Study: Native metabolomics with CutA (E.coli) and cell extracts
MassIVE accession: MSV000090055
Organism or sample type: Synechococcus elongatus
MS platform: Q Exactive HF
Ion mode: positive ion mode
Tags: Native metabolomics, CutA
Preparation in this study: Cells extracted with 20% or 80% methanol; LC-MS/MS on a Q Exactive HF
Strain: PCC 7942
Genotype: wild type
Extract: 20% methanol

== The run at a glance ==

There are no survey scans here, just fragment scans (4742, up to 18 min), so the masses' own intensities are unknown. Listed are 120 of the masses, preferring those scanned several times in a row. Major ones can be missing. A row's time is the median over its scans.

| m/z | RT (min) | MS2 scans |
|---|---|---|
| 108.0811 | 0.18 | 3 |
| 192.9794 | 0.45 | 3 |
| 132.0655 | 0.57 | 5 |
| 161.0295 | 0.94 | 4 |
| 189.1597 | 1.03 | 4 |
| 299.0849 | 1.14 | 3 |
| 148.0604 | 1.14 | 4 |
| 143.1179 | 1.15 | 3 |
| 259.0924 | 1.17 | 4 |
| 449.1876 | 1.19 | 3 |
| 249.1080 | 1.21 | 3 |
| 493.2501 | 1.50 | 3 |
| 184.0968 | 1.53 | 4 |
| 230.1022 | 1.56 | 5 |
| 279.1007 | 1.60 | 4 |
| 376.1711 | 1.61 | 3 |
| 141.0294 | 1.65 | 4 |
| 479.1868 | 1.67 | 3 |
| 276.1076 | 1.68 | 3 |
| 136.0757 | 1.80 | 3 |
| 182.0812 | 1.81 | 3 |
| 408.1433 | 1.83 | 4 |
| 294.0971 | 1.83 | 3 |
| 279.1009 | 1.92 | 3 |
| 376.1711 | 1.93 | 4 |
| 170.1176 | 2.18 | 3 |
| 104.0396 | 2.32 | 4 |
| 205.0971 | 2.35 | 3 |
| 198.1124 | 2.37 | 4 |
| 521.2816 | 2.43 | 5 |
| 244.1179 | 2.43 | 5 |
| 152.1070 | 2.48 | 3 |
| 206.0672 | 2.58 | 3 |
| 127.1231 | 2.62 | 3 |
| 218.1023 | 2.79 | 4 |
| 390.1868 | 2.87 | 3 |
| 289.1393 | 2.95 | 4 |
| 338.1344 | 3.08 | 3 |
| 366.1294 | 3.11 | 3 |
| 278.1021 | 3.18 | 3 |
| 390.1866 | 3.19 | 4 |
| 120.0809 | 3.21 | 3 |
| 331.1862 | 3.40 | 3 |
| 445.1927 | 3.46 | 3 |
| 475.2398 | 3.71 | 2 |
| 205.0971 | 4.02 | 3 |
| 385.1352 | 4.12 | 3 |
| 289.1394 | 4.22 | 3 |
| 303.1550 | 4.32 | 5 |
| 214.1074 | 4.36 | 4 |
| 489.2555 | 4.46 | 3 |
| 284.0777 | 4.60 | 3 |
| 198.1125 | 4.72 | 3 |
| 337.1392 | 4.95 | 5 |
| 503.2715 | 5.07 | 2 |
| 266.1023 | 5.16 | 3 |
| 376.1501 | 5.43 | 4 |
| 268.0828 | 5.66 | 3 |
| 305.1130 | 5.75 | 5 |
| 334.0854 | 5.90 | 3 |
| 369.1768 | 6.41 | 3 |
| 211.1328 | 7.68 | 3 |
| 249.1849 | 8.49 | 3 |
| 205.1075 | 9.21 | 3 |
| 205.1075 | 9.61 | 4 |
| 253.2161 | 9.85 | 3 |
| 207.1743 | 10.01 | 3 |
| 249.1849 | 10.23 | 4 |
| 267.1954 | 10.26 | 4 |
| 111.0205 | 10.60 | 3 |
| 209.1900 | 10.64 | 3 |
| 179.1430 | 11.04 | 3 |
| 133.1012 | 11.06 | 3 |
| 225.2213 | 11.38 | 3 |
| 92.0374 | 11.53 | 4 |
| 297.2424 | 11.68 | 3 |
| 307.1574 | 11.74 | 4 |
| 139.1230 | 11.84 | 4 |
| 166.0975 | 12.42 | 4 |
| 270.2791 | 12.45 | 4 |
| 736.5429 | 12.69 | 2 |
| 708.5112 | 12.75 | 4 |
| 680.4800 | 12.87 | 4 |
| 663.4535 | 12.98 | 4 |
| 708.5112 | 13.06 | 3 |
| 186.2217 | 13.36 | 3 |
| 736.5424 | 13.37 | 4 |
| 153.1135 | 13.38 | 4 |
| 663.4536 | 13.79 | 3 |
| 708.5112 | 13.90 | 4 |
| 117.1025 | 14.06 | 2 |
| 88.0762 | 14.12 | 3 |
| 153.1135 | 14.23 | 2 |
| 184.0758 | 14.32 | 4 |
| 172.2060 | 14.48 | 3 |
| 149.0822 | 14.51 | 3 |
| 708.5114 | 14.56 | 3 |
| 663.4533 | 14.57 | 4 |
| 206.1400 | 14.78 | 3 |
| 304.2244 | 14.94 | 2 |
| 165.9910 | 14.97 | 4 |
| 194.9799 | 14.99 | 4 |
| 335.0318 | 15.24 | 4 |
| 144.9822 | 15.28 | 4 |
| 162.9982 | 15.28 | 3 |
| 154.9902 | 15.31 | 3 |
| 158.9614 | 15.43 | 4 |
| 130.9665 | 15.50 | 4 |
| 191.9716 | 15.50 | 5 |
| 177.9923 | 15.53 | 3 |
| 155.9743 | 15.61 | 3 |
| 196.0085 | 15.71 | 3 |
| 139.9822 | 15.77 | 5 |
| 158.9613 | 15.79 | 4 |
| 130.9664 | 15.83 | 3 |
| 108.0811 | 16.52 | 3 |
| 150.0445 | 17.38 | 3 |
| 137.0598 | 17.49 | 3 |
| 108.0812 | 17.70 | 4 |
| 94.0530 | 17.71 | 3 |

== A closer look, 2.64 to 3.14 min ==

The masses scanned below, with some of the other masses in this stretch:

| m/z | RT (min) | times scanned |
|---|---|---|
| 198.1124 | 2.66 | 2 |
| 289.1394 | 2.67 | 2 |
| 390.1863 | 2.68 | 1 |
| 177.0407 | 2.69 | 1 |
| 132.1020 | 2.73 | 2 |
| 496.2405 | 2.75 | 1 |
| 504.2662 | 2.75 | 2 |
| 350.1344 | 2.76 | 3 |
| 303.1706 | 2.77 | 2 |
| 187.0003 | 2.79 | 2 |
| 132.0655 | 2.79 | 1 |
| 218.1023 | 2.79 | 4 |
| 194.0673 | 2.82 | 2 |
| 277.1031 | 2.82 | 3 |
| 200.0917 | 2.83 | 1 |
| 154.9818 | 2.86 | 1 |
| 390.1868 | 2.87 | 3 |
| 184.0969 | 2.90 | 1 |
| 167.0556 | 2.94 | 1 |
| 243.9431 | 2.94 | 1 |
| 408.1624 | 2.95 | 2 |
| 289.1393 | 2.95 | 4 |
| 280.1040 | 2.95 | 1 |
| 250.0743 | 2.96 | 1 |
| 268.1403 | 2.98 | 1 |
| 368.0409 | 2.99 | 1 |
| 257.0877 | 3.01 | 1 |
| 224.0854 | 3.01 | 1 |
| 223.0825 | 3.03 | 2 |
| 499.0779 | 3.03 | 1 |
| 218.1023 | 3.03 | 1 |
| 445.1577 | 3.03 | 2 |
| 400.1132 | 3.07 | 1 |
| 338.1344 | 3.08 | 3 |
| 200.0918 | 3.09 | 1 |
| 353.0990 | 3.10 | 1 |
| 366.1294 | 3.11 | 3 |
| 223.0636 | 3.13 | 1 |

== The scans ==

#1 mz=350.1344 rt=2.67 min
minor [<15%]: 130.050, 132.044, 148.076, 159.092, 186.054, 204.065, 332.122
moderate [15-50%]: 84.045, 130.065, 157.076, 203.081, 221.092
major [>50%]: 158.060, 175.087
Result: C16H20N3O6+; most likely C16H19N3O6 as [M+H]+. No structure assigned. Class: Carboxylic acids and derivatives.
Fragment ions: 84.045 C4H6NO+; 130.050 C5H8NO3+; 130.065 C9H8N+; 132.044 C8H6NO+; 148.076 C9H10NO+; 157.076 C10H9N2+; 158.060 C10H8NO+; 159.092 C10H11N2+; 175.087 C10H11N2O+; 186.054 C11H8NO2+; 203.081 C11H11N2O2+; 204.065 C11H10NO3+; 221.092 C11H13N2O3+
Chance of each structure for C16H19N3O6 [M+H]+: NC(CCC(=O)NC(CC1C(=O)Nc2ccccc21)C(=O)O)C(=O)O (in silico): 14%; none of these: 86%

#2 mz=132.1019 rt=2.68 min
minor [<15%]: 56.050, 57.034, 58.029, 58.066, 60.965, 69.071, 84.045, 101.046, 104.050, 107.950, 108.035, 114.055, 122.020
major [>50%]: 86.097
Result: Likely Leucine, CC(C)CC(N)C(=O)O or a close isomer (C6H13NO2, [M+H]+). Class: Carboxylic acids and derivatives.
Fragment ions: 57.034 C3H5O+; 86.097 C5H12N+
Chance of each structure for C6H13NO2 [M+H]+: Leucine, CC(C)CC(N)C(=O)O: 41%; none of these: 59%

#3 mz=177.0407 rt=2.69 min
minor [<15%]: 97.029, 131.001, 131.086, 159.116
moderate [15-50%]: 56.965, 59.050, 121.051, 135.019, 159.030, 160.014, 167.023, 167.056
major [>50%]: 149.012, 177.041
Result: Composition C7H5N4O2+; not identified further. This ion alone may not settle the call.

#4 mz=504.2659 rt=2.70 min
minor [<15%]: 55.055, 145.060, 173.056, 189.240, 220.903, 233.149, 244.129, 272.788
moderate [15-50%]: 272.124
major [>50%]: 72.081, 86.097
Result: Composition C21H38N5O9+; not identified further.
Fragment ions: 72.081 C4H10N+; 86.097 C5H12N+; 173.056 C6H9N2O4+; 233.149 C10H21N2O4+; 244.129 C10H18N3O4+; 272.124 C11H18N3O5+

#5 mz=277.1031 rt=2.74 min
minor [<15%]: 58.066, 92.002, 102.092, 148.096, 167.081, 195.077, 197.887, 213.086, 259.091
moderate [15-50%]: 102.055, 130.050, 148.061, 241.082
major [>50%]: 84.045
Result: [M+H]+ of C10H16N2O7; a weak lead is Glu-glu, NC(CCC(=O)O)C(=O)NC(CCC(=O)O)C(=O)O or something close to it. Class: Carboxylic acids and derivatives.
Fragment ions: 58.066 C3H8N+; 84.045 C4H6NO+; 102.055 C4H8NO2+; 102.092 C5H12NO+; 130.050 C5H8NO3+; 148.061 C5H10NO4+; 148.096 C6H14NO3+; 167.081 C8H11N2O2+; 195.077 C9H11N2O3+; 241.082 C10H13N2O5+
Chance of each structure for C10H16N2O7 [M+H]+: Glu-glu, NC(CCC(=O)O)C(=O)NC(CCC(=O)O)C(=O)O: 40%; .gamma.-Glutamyl-L-glutamic Acid, NC(CCC(=O)NC(CCC(=O)O)C(=O)O)C(=O)O: 7%; none of these: 53%

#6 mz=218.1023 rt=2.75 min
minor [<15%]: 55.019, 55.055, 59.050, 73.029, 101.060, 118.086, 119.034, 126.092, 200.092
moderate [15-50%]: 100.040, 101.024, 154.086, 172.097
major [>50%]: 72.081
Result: [M+H]+ of C9H15NO5; a weak lead is 2-(3-carboxypropanoylamino)-3-methylbutanoic acid, CC(C)C(NC(=O)CCC(=O)O)C(=O)O or something close to it.
Fragment ions: 55.055 C4H7+; 72.081 C4H10N+; 73.029 C3H5O2+; 100.040 C4H6NO2+; 101.024 C4H5O3+; 118.086 C5H12NO2+; 154.086 C8H12NO2+; 172.097 C8H14NO3+; 200.092 C9H14NO4+
Chance of each structure for C9H15NO5 [M+H]+: 2-(3-carboxypropanoylamino)-3-methylbutanoic acid, CC(C)C(NC(=O)CCC(=O)O)C(=O)O: 47%; none of these: 53%

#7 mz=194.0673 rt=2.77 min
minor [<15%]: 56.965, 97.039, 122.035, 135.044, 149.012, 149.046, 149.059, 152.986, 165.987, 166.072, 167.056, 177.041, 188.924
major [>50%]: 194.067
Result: C7H8N5O2+; most likely C7H7N5O2 as [M+H]+. No structure assigned. Class: Pteridines and derivatives.
Fragment ions: 97.039 C4H5N2O+; 122.035 C5H4N3O+; 149.046 C6H5N4O+; 166.072 C6H8N5O+; 167.056 C6H7N4O2+; 177.041 C7H5N4O2+; 194.067 C7H8N5O2+ precursor

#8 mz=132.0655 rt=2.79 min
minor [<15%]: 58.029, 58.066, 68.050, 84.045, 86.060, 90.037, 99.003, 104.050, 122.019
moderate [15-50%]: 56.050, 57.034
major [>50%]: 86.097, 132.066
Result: Composition C5H10NO3+; not identified further.

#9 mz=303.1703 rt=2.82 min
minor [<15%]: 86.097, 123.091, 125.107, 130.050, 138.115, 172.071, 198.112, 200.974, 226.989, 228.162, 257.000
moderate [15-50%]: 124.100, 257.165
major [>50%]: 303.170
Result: Composition C17H23N2O3+; not identified further.
Fragment ions: 86.097 C5H12N+; 123.091 C7H11N2+; 125.107 C7H13N2+; 130.050 C5H8NO3+; 198.112 C10H16NO3+; 257.165 C16H21N2O+; 303.170 C17H23N2O3+ precursor

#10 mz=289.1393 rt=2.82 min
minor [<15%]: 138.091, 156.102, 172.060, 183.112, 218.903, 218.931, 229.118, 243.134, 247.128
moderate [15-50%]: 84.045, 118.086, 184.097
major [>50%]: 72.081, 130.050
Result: C12H21N2O6+; most likely C12H20N2O6 as [M+H]+. No structure assigned. Class: Carboxylic acids and derivatives.
Fragment ions: 72.081 C4H10N+; 84.045 C4H6NO+; 118.086 C5H12NO2+; 130.050 C5H8NO3+; 156.102 C8H14NO2+; 172.060 C7H10NO4+; 184.097 C9H14NO3+; 243.134 C11H19N2O4+
Chance of each structure for C12H20N2O6 [M+H]+: CC(=O)NC(CCC(=O)NC(C(=O)O)C(C)C)C(=O)O (in silico): 22%; none of these: 78%

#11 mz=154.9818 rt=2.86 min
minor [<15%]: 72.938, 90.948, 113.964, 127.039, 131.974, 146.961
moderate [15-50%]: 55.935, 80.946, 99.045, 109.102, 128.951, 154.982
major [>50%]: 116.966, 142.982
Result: Reads as inorganic or metal-containing ion.

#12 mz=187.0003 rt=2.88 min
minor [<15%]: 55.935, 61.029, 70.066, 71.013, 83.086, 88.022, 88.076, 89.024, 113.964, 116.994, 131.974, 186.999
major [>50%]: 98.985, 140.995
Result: [M+H]+, C3H7O7P, O=C(O)C(O)COP(=O)(O)O, 3-phosphoglyceric acid [level 2] The isomer 2-phosphoglyceric acid (O=C(O)C(CO)OP(=O)(O)O) fits about as well. Belongs to Organic oxygen compounds / Organooxygen compounds.
Fragment ions: 61.029 C2H5O2+; 71.013 C3H3O2+; 98.985 H4O4P+; 140.995 C2H6O5P+; 186.999 C3H8O7P+ precursor

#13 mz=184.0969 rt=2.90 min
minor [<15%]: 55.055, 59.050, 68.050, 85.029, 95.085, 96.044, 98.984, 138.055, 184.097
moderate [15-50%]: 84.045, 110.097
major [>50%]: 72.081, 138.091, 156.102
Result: Composition C9H14NO3+; not identified further.
Fragment ions: 55.055 C4H7+; 68.050 C4H6N+; 72.081 C4H10N+; 84.045 C4H6NO+; 85.029 C4H5O2+; 110.097 C7H12N+; 138.091 C8H12NO+; 156.102 C8H14NO2+; 184.097 C9H14NO3+ precursor

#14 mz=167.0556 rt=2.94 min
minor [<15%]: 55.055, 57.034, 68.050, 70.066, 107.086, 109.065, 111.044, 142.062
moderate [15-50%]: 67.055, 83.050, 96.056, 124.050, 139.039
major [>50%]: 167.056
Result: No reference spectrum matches. No confident formula. Mass differences fit HNCO to 124.050. Low-mass fragments fit 139.039 C7H7O3+, 96.056 C4H6N3+.

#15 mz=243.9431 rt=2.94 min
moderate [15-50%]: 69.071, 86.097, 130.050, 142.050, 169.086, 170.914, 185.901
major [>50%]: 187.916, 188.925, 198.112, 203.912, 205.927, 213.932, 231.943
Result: Reads as inorganic or metal-containing ion.

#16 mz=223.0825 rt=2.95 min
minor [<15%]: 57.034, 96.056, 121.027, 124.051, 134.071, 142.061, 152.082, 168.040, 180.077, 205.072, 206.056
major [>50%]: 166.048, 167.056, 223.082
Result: Composition C9H11N4O3+; not identified further. Class: Pteridines and derivatives.
Fragment ions: 57.034 C3H5O+; 124.051 C5H6N3O+; 166.048 C6H6N4O2+•; 167.056 C6H7N4O2+; 223.082 C9H11N4O3+ precursor

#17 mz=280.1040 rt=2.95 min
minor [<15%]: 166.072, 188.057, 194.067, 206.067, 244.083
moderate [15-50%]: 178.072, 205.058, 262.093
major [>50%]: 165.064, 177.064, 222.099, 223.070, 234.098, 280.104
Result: C11H14N5O4+; most likely C11H13N5O4 as [M+H]+. No structure assigned. Class: Pteridines and derivatives.
Fragment ions: 165.064 C6H7N5O+•; 166.072 C6H8N5O+; 177.064 C7H7N5O+•; 178.072 C7H8N5O+; 188.057 C8H6N5O+; 194.067 C7H8N5O2+; 206.067 C8H8N5O2+; 222.099 C9H12N5O2+; 223.070 C8H9N5O3+•; 234.098 C10H12N5O2+; 244.083 C11H10N5O2+; 262.093 C11H12N5O3+; 280.104 C11H14N5O4+ precursor
Chance of each structure for C11H13N5O4 [M+H]+: CCC(=O)C1=Nc2c([nH]c(NC(=O)CO)nc2=O)NC1 (in silico): 19%; none of these: 81%

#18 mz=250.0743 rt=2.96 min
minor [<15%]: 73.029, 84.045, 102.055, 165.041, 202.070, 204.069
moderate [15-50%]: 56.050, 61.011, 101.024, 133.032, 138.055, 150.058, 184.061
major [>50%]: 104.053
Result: [M+H]+ of C9H15NO5S; a weak lead is N-succinyl methionine, CSCCC(NC(=O)CCC(=O)O)C(=O)O or something close to it. Class: Carboxylic acids and derivatives.
Fragment ions: 56.050 C3H6N+; 61.011 C2H5S+; 73.029 C3H5O2+; 84.045 C4H6NO+; 101.024 C4H5O3+; 102.055 C4H8NO2+; 104.053 C4H10NS+; 133.032 C5H9O2S+; 138.055 C7H8NO2+; 150.058 C5H12NO2S+; 184.061 C8H10NO4+; 204.069 C8H14NO3S+
Chance of each structure for C9H15NO5S [M+H]+: N-succinyl methionine, CSCCC(NC(=O)CCC(=O)O)C(=O)O: 44%; none of these: 56%

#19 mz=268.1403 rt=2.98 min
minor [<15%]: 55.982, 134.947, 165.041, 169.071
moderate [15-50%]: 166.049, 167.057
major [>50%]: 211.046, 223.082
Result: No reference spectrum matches. No confident formula. Mass differences fit C2H7N to 223.082. Low-mass fragments fit 167.057 C6H7N4O2+, 165.041 C6H5N4O2+.

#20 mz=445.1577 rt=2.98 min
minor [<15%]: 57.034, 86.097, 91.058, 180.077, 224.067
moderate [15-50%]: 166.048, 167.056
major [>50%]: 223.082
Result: Ion formula probably C18H21N8O6+.
Fragment ions: 166.048 C6H6N4O2+•; 167.056 C6H7N4O2+; 223.082 C9H11N4O3+

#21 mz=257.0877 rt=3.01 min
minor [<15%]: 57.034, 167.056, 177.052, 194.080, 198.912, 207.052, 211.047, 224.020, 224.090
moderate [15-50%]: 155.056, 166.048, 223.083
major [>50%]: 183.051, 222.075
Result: Ion formula probably C9H13N4O5+.
Fragment ions: 57.034 C3H5O+; 155.056 C5H7N4O2+; 166.048 C6H6N4O2+•; 167.056 C6H7N4O2+; 183.051 C6H7N4O3+; 207.052 C8H7N4O3+; 211.047 C7H7N4O4+; 222.075 C9H10N4O3+•

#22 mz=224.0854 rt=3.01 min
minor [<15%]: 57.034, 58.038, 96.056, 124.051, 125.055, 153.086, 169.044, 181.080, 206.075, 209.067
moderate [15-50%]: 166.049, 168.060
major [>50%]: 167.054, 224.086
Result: Reads as siloxane background ion.

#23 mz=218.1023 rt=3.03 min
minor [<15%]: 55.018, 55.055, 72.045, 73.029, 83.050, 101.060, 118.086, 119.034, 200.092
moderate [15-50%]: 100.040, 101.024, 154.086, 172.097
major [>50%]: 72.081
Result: [M+H]+ of C9H15NO5; a weak lead is 2-(3-carboxypropanoylamino)-3-methylbutanoic acid, CC(C)C(NC(=O)CCC(=O)O)C(=O)O or something close to it. Class: Carboxylic acids and derivatives.
Fragment ions: 55.055 C4H7+; 72.081 C4H10N+; 73.029 C3H5O2+; 100.040 C4H6NO2+; 101.024 C4H5O3+; 118.086 C5H12NO2+; 154.086 C8H12NO2+; 172.097 C8H14NO3+; 200.092 C9H14NO4+
Chance of each structure for C9H15NO5 [M+H]+: 2-(3-carboxypropanoylamino)-3-methylbutanoic acid, CC(C)C(NC(=O)CCC(=O)O)C(=O)O: 47%; none of these: 53%

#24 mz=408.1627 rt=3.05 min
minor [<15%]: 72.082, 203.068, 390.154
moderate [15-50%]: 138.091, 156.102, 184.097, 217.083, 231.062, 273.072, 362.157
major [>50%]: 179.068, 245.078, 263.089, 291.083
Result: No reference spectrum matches. No confident formula. Mass differences fit CH2O2 to 362.157. Low-mass fragments fit 156.102 C8H14NO2+, 138.091 C8H12NO+.

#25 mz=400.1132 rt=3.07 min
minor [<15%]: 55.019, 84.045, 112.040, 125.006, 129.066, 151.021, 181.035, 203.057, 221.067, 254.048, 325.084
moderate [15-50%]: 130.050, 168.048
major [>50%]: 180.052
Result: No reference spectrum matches. No confident formula. Low-mass fragments fit 130.050 C5H8NO3+, 112.040 C5H6NO2+, 84.045 C4H6NO+.

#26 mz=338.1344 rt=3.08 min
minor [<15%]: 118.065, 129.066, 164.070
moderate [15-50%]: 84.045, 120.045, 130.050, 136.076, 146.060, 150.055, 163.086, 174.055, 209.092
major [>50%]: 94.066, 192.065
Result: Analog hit: a known compound | CC(=O)NC(CC(=O)c1ccccc1N)C(=O)O | [M+H]+ | delta +87.0320 | +C3H5NO2. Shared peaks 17, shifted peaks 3. So [M+H]+ of C15H19N3O6. The formula is firmer than the structure.
Fragment ions: 94.066 C6H8N+; 120.045 C7H6NO+; 130.050 C5H8NO3+; 136.076 C8H10NO+; 146.060 C9H8NO+; 150.055 C8H8NO2+; 163.086 C9H11N2O+; 164.070 C9H10NO2+; 174.055 C10H8NO2+; 192.065 C10H10NO3+; 209.092 C10H13N2O3+

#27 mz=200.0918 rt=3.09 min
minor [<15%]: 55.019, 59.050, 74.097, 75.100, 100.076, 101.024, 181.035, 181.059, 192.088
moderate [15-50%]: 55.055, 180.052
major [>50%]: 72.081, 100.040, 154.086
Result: Elutes with scan 23, and together they fit one molecule, C9H15NO5, as [M+H]+ there and [M+H-H2O]+ here. The ion is then C9H14NO4+.
Fragment ions: 55.019 C3H3O+; 55.055 C4H7+; 59.050 C3H7O+; 72.081 C4H10N+; 100.040 C4H6NO2+; 100.076 C5H10NO+; 101.024 C4H5O3+; 154.086 C8H12NO2+

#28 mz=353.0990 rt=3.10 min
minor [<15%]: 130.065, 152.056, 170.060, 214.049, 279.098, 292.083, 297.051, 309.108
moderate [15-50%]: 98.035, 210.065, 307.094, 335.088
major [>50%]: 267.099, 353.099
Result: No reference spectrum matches. No confident formula. Mass differences fit H2O to 335.088, CH2O2 to 307.094, C3H2O3 to 267.099. Low-mass fragments fit 130.065 C9H8N+, 98.035 C3H4N3O+. Commonly read as 130.065 (indole methylene), though other structures fit.

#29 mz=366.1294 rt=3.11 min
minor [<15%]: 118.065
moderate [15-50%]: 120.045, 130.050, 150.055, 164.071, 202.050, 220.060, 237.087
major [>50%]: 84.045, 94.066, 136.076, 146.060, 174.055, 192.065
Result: C16H20N3O7+; most likely C16H19N3O7 as [M+H]+. No structure assigned.
Fragment ions: 84.045 C4H6NO+; 94.066 C6H8N+; 118.065 C8H8N+; 120.045 C7H6NO+; 130.050 C5H8NO3+; 136.076 C8H10NO+; 146.060 C9H8NO+; 150.055 C8H8NO2+; 164.071 C9H10NO2+; 174.055 C10H8NO2+; 192.065 C10H10NO3+; 202.050 C11H8NO3+; 220.060 C11H10NO4+; 237.087 C11H13N2O4+
Chance of each structure for C16H19N3O7 [M+H]+: NC(CCC(=O)NC(CC(=O)c1ccccc1NC=O)C(=O)O)C(=O)O (in silico): 15%; none of these: 85%

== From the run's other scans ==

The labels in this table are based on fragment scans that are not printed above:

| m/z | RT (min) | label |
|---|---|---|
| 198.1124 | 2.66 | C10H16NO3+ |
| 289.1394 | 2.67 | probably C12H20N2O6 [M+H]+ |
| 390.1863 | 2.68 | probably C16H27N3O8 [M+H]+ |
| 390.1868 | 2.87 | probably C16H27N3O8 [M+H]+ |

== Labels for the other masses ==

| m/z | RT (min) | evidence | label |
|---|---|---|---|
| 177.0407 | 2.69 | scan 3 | probably C7H5N4O2+ |
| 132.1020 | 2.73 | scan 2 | likely Leucine or an isomer, C6H13NO2 [M+H]+ |
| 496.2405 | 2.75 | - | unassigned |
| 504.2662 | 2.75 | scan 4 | C21H38N5O9+ |
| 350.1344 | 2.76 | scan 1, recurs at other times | probably C16H19N3O6 [M+H]+ (perhaps background, or a peak's tail) |
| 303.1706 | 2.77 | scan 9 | C17H23N2O3+ |
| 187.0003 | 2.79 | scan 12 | putatively 3-phosphoglyceric acid or an isomer, C3H7O7P [M+H]+ |
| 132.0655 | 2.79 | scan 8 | probably C5H10NO3+ |
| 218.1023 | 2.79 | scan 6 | tentatively 2-(3-carboxypropanoylamino)-3-methylbutanoic acid or an isomer, C9H15NO5 [M+H]+ |
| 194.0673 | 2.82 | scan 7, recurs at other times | probably C7H7N5O2 [M+H]+ (perhaps background, or a peak's tail) |
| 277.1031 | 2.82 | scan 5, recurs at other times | tentatively Glu-glu or an isomer, C10H16N2O7 [M+H]+ (perhaps background, or a peak's tail) |
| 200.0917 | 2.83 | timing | probably [M+H-H2O]+ of the molecule that gives 218.1023 (C9H15NO5) |
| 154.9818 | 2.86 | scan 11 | probably an inorganic or metal-containing ion |
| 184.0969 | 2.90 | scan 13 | C9H14NO3+ |
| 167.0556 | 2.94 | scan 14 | unassigned |
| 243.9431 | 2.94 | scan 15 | probably an inorganic or metal-containing ion |
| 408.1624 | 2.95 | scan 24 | unassigned |
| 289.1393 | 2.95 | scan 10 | probably C12H20N2O6 [M+H]+ |
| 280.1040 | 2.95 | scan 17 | probably C11H13N5O4 [M+H]+ |
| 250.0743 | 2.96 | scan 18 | tentatively N-succinyl methionine or an isomer, C9H15NO5S [M+H]+ |
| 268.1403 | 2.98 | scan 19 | unassigned |
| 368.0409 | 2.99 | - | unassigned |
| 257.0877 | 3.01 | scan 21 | tentatively C9H13N4O5+ |
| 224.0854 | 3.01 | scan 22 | probably a siloxane background ion |
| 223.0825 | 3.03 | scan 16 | C9H11N4O3+ |
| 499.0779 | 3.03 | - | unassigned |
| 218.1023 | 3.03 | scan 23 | tentatively 2-(3-carboxypropanoylamino)-3-methylbutanoic acid or an isomer, C9H15NO5 [M+H]+ |
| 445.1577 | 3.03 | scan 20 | tentatively C18H21N8O6+ |
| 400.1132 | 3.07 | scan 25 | unassigned |
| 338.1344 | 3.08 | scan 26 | probably C15H19N3O6 [M+H]+ |
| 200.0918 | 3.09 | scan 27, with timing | probably [M+H-H2O]+ of the molecule that gives 218.1023 (C9H15NO5) |
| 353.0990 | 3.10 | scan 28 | unassigned |
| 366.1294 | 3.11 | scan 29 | probably C16H19N3O7 [M+H]+ |
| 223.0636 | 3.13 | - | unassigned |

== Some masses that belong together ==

- At 2.79 min, 2 masses probably come from one molecule, tentatively 2-(3-carboxypropanoylamino)-3-methylbutanoic acid or an isomer (C9H15NO5): 218.1023 [M+H]+ and 200.0917 [M+H-H2O]+.
- At 3.03 min, 2 masses probably come from one molecule, tentatively 2-(3-carboxypropanoylamino)-3-methylbutanoic acid or an isomer (C9H15NO5): 218.1023 [M+H]+ and 200.0918 [M+H-H2O]+.